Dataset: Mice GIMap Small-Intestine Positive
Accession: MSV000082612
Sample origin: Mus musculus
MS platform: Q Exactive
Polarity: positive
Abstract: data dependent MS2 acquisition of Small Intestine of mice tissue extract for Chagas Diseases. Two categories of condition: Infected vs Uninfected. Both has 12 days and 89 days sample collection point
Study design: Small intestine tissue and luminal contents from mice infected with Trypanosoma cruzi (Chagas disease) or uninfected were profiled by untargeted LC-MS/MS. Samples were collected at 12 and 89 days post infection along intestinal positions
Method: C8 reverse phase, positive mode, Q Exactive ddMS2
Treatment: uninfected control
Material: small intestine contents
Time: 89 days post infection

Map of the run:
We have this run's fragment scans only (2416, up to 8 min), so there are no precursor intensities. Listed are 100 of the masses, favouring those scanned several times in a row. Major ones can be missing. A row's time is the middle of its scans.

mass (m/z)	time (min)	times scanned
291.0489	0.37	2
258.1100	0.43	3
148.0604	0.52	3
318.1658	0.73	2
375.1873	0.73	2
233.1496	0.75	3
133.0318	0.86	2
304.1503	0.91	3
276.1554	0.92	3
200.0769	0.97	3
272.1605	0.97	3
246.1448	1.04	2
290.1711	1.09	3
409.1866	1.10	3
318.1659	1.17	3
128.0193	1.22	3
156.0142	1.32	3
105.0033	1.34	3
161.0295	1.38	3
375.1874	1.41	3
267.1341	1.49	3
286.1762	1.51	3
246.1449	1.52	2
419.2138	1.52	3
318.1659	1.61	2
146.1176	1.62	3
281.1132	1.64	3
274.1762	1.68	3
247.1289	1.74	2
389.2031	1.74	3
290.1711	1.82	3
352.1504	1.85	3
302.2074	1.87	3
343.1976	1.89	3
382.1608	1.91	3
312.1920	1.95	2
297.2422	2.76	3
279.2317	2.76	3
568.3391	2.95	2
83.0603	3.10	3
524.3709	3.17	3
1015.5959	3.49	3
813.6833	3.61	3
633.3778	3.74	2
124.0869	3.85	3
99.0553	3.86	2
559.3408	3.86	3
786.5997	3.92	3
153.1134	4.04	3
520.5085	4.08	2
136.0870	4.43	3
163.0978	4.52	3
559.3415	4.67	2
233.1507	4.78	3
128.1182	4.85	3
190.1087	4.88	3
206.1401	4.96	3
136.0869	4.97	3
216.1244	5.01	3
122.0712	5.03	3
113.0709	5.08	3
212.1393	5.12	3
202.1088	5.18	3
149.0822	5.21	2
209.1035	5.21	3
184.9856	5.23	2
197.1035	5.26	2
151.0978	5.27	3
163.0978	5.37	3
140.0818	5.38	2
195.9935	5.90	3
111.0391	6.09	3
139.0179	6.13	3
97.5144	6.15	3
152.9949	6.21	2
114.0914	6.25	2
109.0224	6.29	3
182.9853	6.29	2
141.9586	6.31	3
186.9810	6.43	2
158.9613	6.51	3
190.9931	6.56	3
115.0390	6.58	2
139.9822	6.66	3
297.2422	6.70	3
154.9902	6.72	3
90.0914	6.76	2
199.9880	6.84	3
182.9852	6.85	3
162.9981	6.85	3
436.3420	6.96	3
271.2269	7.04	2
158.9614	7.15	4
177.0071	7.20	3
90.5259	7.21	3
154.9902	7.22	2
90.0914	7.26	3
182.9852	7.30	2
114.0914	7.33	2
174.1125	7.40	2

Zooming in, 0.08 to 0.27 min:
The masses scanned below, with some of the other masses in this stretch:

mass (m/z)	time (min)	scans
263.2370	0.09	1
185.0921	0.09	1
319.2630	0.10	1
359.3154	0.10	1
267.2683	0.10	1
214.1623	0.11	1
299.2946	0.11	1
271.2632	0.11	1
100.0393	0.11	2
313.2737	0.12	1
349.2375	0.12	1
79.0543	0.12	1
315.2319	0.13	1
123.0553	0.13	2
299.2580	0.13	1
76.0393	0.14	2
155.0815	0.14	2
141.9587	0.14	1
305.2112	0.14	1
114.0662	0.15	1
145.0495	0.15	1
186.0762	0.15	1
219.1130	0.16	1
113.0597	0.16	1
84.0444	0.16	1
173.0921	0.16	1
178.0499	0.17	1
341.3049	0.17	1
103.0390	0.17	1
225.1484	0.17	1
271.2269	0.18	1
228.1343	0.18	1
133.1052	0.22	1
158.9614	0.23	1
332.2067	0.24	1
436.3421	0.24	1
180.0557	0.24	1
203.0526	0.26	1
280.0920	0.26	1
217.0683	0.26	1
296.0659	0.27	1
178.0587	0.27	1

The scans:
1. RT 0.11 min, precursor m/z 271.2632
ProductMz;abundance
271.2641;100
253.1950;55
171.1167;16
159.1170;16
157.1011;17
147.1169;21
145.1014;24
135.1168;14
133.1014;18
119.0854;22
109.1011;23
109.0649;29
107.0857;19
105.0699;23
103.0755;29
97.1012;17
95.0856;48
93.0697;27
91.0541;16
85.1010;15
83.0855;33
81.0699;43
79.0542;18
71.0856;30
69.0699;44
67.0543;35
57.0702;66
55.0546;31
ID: Fragments with one fitting formula: 103.0755 C5H11O2+, 97.1012 C7H13+, 85.1010 C6H13+, 83.0855 C6H11+, 71.0856 C5H11+, 69.0699 C5H9+, 67.0543 C5H7+, 57.0702 C4H9+, 55.0546 C4H7+. No confident formula. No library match.

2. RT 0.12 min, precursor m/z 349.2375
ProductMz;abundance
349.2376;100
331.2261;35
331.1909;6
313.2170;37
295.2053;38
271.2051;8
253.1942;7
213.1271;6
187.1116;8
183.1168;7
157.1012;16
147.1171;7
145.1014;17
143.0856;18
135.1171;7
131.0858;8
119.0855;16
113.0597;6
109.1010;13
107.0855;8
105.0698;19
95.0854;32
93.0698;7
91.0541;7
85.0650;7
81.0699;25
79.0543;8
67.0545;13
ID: [M+H]+ of C21H32O4; a weak lead is Alfadolone, CC12CC(=O)C3C(CCC4CC(O)CCC43C)C1CCC2C(=O)CO or something close to it. (p = 0.65).
Peaks: 67.0545 C5H7+ | 79.0543 C6H7+ | 81.0699 C6H9+ | 85.0650 C5H9O+ | 91.0541 C7H7+ | 93.0698 C7H9+ | 95.0854 C7H11+ | 105.0698 C8H9+ | 107.0855 C8H11+ | 109.1010 C8H13+ | 113.0597 C6H9O2+ | 119.0855 C9H11+ | 131.0858 C10H11+ | 135.1171 C10H15+ | 143.0856 C11H11+ | 145.1014 C11H13+ | 147.1171 C11H15+ | 157.1012 C12H13+ | 183.1168 C14H15+ | 187.1116 C13H15O+ | 253.1942 C19H25+ | 271.2051 C19H27O+ (loss of C2H6O3) | 295.2053 C21H27O+ (loss of 3 H2O) | 313.2170 C21H29O2+ (loss of 2 H2O) | 331.2261 C21H31O3+ (loss of H2O) | 349.2376 C21H33O4+ (precursor)
Possible structures for C21H32O4 [M+H]+ (probability): Alfadolone, CC12CC(=O)C3C(CCC4CC(O)CCC43C)C1CCC2C(=O)CO, p=45% | CC(=O)C1(O)CCC2C3CCC4CC(O)CCC4(C)C3C(=O)CC21C, p=20% | CC(=O)C1CCC2C3CCC4CC(O)C(O)CC4(C)C3C(=O)CC12C, p=7% | something else, p=28%

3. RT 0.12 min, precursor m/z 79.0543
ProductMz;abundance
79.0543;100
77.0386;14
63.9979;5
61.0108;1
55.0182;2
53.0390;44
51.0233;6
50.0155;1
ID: The ion is C6H7+. May be an in-source fragment. (p = 1.00).
Peaks: 51.0233 C4H3+ (loss of C2H4) | 53.0390 C4H5+ (loss of C2H2) | 79.0543 C6H7+ (precursor)

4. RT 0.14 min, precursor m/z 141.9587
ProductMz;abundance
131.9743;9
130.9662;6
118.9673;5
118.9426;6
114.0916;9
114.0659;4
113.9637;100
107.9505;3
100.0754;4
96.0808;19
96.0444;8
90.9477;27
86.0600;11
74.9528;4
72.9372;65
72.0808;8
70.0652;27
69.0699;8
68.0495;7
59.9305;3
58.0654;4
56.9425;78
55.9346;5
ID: Reads as inorganic or metal-containing ion. (p = 0.80)

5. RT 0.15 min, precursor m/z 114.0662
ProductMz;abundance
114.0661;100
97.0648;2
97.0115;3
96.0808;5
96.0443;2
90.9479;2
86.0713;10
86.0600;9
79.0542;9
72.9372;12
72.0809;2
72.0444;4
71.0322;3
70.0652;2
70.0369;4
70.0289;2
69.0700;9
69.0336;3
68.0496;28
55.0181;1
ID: The ion is C4H8N3O+.

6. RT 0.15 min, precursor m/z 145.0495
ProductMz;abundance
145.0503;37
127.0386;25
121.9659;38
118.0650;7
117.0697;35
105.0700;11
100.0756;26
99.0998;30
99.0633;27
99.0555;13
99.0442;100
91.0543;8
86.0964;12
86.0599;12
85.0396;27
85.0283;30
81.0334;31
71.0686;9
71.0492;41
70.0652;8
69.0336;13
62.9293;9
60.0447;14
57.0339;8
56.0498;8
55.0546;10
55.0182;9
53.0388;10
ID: Neutral losses: CH2O2 to 99.0442, C2H4O2 to 85.0283, CH2O2 + H2O to 81.0334, C2H2O3 to 71.0492. Fragments with one fitting formula: 127.0386 C6H7O3+, 99.0555 C4H7N2O+, 99.0442 C5H7O2+, 91.0543 C7H7+, 85.0396 C3H5N2O+, 85.0283 C4H5O2+, 81.0334 C5H5O+, 71.0492 C4H7O+, 69.0336 C4H5O+, 57.0339 C3H5O+, 55.0546 C4H7+, 55.0182 C3H3O+, 53.0388 C4H5+. No confident formula. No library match.

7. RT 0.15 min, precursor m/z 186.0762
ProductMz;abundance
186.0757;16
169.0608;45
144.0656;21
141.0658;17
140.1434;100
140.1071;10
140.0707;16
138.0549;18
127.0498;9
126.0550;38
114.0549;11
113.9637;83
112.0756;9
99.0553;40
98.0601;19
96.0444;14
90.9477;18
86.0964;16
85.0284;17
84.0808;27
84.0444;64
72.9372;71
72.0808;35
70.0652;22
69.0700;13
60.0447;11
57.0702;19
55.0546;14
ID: The ion is C8H12NO4+.

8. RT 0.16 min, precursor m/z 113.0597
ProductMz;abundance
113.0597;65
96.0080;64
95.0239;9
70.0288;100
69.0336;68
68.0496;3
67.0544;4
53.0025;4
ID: The ion is C6H9O2+.

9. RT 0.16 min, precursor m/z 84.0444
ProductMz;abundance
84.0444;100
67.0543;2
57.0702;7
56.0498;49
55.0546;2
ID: Ion C4H6NO+, likely [M+H]+ of C4H5NO; structure open. (p = 0.80).
Peaks: 56.0498 C3H6N+ (loss of CO) | 84.0444 C4H6NO+ (precursor)

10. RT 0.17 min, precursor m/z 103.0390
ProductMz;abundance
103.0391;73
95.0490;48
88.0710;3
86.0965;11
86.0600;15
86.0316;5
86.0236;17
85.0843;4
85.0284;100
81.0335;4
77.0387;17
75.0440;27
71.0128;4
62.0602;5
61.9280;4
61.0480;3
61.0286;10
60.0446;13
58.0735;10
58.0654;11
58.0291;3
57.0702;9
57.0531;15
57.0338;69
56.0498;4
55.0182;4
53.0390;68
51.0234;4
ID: Neutral losses: H2O to 85.0284, CO to 75.0440, C2H2O to 61.0286, CH2O2 to 57.0338. Fragments with one fitting formula: 85.0284 C4H5O2+, 75.0440 C3H7O2+, 61.0286 C2H5O2+, 57.0338 C3H5O+, 53.0390 C4H5+. No confident formula. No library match.

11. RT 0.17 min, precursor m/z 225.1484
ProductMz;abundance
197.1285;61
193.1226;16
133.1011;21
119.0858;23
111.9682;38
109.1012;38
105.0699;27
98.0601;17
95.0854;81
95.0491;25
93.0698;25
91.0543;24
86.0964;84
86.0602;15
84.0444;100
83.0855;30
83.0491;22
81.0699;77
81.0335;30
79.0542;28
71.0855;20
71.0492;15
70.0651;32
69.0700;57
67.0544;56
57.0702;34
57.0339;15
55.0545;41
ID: Neutral losses: CH4O to 193.1226. Fragments with one fitting formula: 133.1011 C10H13+, 119.0858 C9H11+, 109.1012 C8H13+, 105.0699 C8H9+, 95.0854 C7H11+, 95.0491 C6H7O+, 93.0698 C7H9+, 91.0543 C7H7+, 86.0964 C5H12N+, 83.0855 C6H11+, 83.0491 C5H7O+, 81.0699 C6H9+, 81.0335 C5H5O+, 79.0542 C6H7+, 71.0855 C5H11+, 71.0492 C4H7O+, 69.0700 C5H9+, 67.0544 C5H7+, 57.0702 C4H9+, 57.0339 C3H5O+, 55.0545 C4H7+. Commonly read as 91.0543 (benzyl or tropylium), 86.0964 (leucine or isoleucine immonium), though other structures fit. No confident formula. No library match.

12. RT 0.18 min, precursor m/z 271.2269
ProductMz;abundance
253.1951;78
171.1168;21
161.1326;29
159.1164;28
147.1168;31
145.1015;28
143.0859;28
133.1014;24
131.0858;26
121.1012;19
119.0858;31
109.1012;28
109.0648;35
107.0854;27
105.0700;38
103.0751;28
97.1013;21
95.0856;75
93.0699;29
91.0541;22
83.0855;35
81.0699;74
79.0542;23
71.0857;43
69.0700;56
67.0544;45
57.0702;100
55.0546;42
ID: Ion formula probably C16H31O3+. (p = 0.66).
Peaks: 55.0546 C4H7+ | 57.0702 C4H9+ | 67.0544 C5H7+ | 69.0700 C5H9+ | 71.0857 C5H11+ | 79.0542 C6H7+ | 81.0699 C6H9+ | 83.0855 C6H11+ | 91.0541 C7H7+ | 93.0699 C7H9+ | 95.0856 C7H11+ | 97.1013 C7H13+ | 103.0751 C5H11O2+ | 105.0700 C8H9+ | 107.0854 C8H11+ | 109.0648 C7H9O+ | 109.1012 C8H13+ | 119.0858 C9H11+ | 121.1012 C9H13+ | 131.0858 C10H11+ | 133.1014 C10H13+ | 145.1015 C11H13+ | 147.1168 C11H15+

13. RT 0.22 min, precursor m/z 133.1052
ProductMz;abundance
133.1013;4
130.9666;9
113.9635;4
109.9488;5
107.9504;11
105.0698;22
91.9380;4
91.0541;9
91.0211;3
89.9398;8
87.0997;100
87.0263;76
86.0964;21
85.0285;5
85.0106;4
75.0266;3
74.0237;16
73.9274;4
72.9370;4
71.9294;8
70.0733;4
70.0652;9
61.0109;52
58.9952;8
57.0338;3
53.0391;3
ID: The ion is C6H14NO2+. What was isolated is the M+1 isotope of that ion.

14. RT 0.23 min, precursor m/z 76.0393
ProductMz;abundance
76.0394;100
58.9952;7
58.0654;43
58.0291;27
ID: Ion C2H6NO2+, likely [M+H]+ of C2H5NO2; structure open.

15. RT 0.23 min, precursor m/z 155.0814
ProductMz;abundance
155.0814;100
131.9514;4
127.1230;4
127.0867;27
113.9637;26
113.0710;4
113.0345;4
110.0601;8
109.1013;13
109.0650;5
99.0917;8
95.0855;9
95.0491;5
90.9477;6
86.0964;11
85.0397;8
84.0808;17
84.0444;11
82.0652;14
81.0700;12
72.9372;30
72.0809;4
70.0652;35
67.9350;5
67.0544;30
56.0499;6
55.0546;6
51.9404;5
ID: Ion formula probably C7H11N2O2+. (p = 0.79).
Peaks: 55.0546 C4H7+ | 56.0499 C3H6N+ (loss of C4H5NO2) | 67.0544 C5H7+ (loss of C2H4N2O2) | 70.0652 C4H8N+ (loss of C3H3NO2) | 72.0809 C4H10N+ (loss of C3HNO2) | 81.0700 C6H9+ (loss of CH2N2O2) | 82.0652 C5H8N+ (loss of C2H3NO2) | 84.0444 C4H6NO+ (loss of C3H5NO) | 84.0808 C5H10N+ (loss of C2HNO2) | 85.0397 C3H5N2O+ (loss of C4H6O) | 95.0491 C6H7O+ (loss of CH4N2O) | 99.0917 C5H11N2+ (loss of C2O2) | 110.0601 C6H8NO+ (loss of CH3NO) | 113.0345 C4H5N2O2+ (loss of C3H6) | 113.0710 C5H9N2O+ (loss of C2H2O) | 127.0867 C6H11N2O+ (loss of CO) | 155.0814 C7H11N2O2+ (precursor)

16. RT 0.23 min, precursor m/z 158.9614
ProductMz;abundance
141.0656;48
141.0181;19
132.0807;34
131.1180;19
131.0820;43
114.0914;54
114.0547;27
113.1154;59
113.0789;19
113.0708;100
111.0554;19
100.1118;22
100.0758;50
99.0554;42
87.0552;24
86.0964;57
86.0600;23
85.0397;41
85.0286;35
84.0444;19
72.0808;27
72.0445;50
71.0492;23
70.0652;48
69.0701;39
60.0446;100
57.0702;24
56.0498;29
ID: Reads as salt cluster ion. A better scan would help confirm this. (p = 0.95)

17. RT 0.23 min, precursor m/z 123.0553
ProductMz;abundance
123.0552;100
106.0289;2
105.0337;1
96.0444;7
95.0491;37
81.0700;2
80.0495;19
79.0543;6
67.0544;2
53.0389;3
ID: The ion is C6H7N2O+.

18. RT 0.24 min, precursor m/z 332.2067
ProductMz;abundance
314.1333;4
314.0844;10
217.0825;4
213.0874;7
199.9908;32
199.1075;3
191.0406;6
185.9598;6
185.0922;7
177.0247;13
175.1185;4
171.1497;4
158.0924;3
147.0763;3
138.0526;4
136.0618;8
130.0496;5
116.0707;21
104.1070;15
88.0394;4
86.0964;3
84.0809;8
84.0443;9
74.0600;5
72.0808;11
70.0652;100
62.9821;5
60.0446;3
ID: Ion formula probably C16H30NO6+. The call may need more than this one scan. (p = 0.77)

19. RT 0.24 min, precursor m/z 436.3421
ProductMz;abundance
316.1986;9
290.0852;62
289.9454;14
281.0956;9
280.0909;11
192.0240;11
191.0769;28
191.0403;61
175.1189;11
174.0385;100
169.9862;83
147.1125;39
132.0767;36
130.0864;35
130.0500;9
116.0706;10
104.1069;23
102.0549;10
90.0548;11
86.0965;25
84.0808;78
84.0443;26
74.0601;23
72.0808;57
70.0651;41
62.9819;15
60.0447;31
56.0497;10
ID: The ion is C26H46NO4+. A better scan would help confirm this.

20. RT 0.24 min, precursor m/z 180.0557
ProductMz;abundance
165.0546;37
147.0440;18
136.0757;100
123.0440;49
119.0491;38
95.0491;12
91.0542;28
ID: Fragments with one fitting formula: 91.0542 C7H7+. Commonly read as 91.0542 (benzyl or tropylium), though other structures fit. No confident formula. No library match.

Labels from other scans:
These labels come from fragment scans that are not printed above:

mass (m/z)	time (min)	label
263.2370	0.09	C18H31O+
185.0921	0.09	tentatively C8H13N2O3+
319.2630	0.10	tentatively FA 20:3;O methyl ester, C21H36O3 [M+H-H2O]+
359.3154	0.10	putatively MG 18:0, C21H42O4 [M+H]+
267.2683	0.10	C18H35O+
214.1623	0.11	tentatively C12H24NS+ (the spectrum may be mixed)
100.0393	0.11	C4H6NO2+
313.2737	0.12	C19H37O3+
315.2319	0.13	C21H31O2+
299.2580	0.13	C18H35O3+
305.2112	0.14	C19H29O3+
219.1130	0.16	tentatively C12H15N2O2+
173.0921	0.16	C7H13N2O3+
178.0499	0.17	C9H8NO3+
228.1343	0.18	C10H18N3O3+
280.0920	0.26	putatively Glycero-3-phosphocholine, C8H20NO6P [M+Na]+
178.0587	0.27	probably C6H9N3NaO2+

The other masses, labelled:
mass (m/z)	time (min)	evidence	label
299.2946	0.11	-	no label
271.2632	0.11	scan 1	no label
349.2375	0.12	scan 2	tentatively Alfadolone or an isomer, C21H32O4 [M+H]+
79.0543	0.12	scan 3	C6H7+
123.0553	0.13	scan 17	probably C6H7N2O+
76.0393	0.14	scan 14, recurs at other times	probably C2H5NO2 [M+H]+ (perhaps background, or a peak's tail)
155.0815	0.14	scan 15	tentatively C7H11N2O2+
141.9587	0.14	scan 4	probably an inorganic or metal-containing ion
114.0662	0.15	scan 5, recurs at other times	probably C4H8N3O+ (perhaps background, or a peak's tail)
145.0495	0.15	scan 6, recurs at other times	no label (perhaps background, or a peak's tail)
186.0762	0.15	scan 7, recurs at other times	probably C8H12NO4+ (perhaps background, or a peak's tail)
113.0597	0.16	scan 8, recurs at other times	probably C6H9O2+ (perhaps background, or a peak's tail)
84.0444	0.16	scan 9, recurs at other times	probably C4H5NO [M+H]+ (perhaps background, or a peak's tail)
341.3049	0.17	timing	probably [M+H-H2O]+ of the molecule that gives 359.3154 (putatively MG 18:0)
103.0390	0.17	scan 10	no label
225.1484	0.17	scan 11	no label
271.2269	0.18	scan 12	tentatively C16H31O3+
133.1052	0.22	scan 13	perhaps an isotope peak of C6H14NO2+
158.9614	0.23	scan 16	probably a salt cluster ion
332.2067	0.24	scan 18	tentatively C16H30NO6+
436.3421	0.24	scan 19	probably C26H46NO4+
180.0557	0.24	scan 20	no label
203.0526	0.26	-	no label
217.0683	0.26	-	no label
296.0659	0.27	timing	probably [M+K]+ of the molecule that gives 280.0920 (putatively Glycero-3-phosphocholine)

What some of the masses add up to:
- At 0.10 min, 2 masses probably come from one molecule, putatively MG 18:0 (C21H42O4): 359.3154 [M+H]+ and 341.3049 [M+H-H2O]+.
- At 0.26 min, 2 masses probably come from one molecule, putatively Glycero-3-phosphocholine (C8H20NO6P): 280.0920 [M+Na]+ and 296.0659 [M+K]+.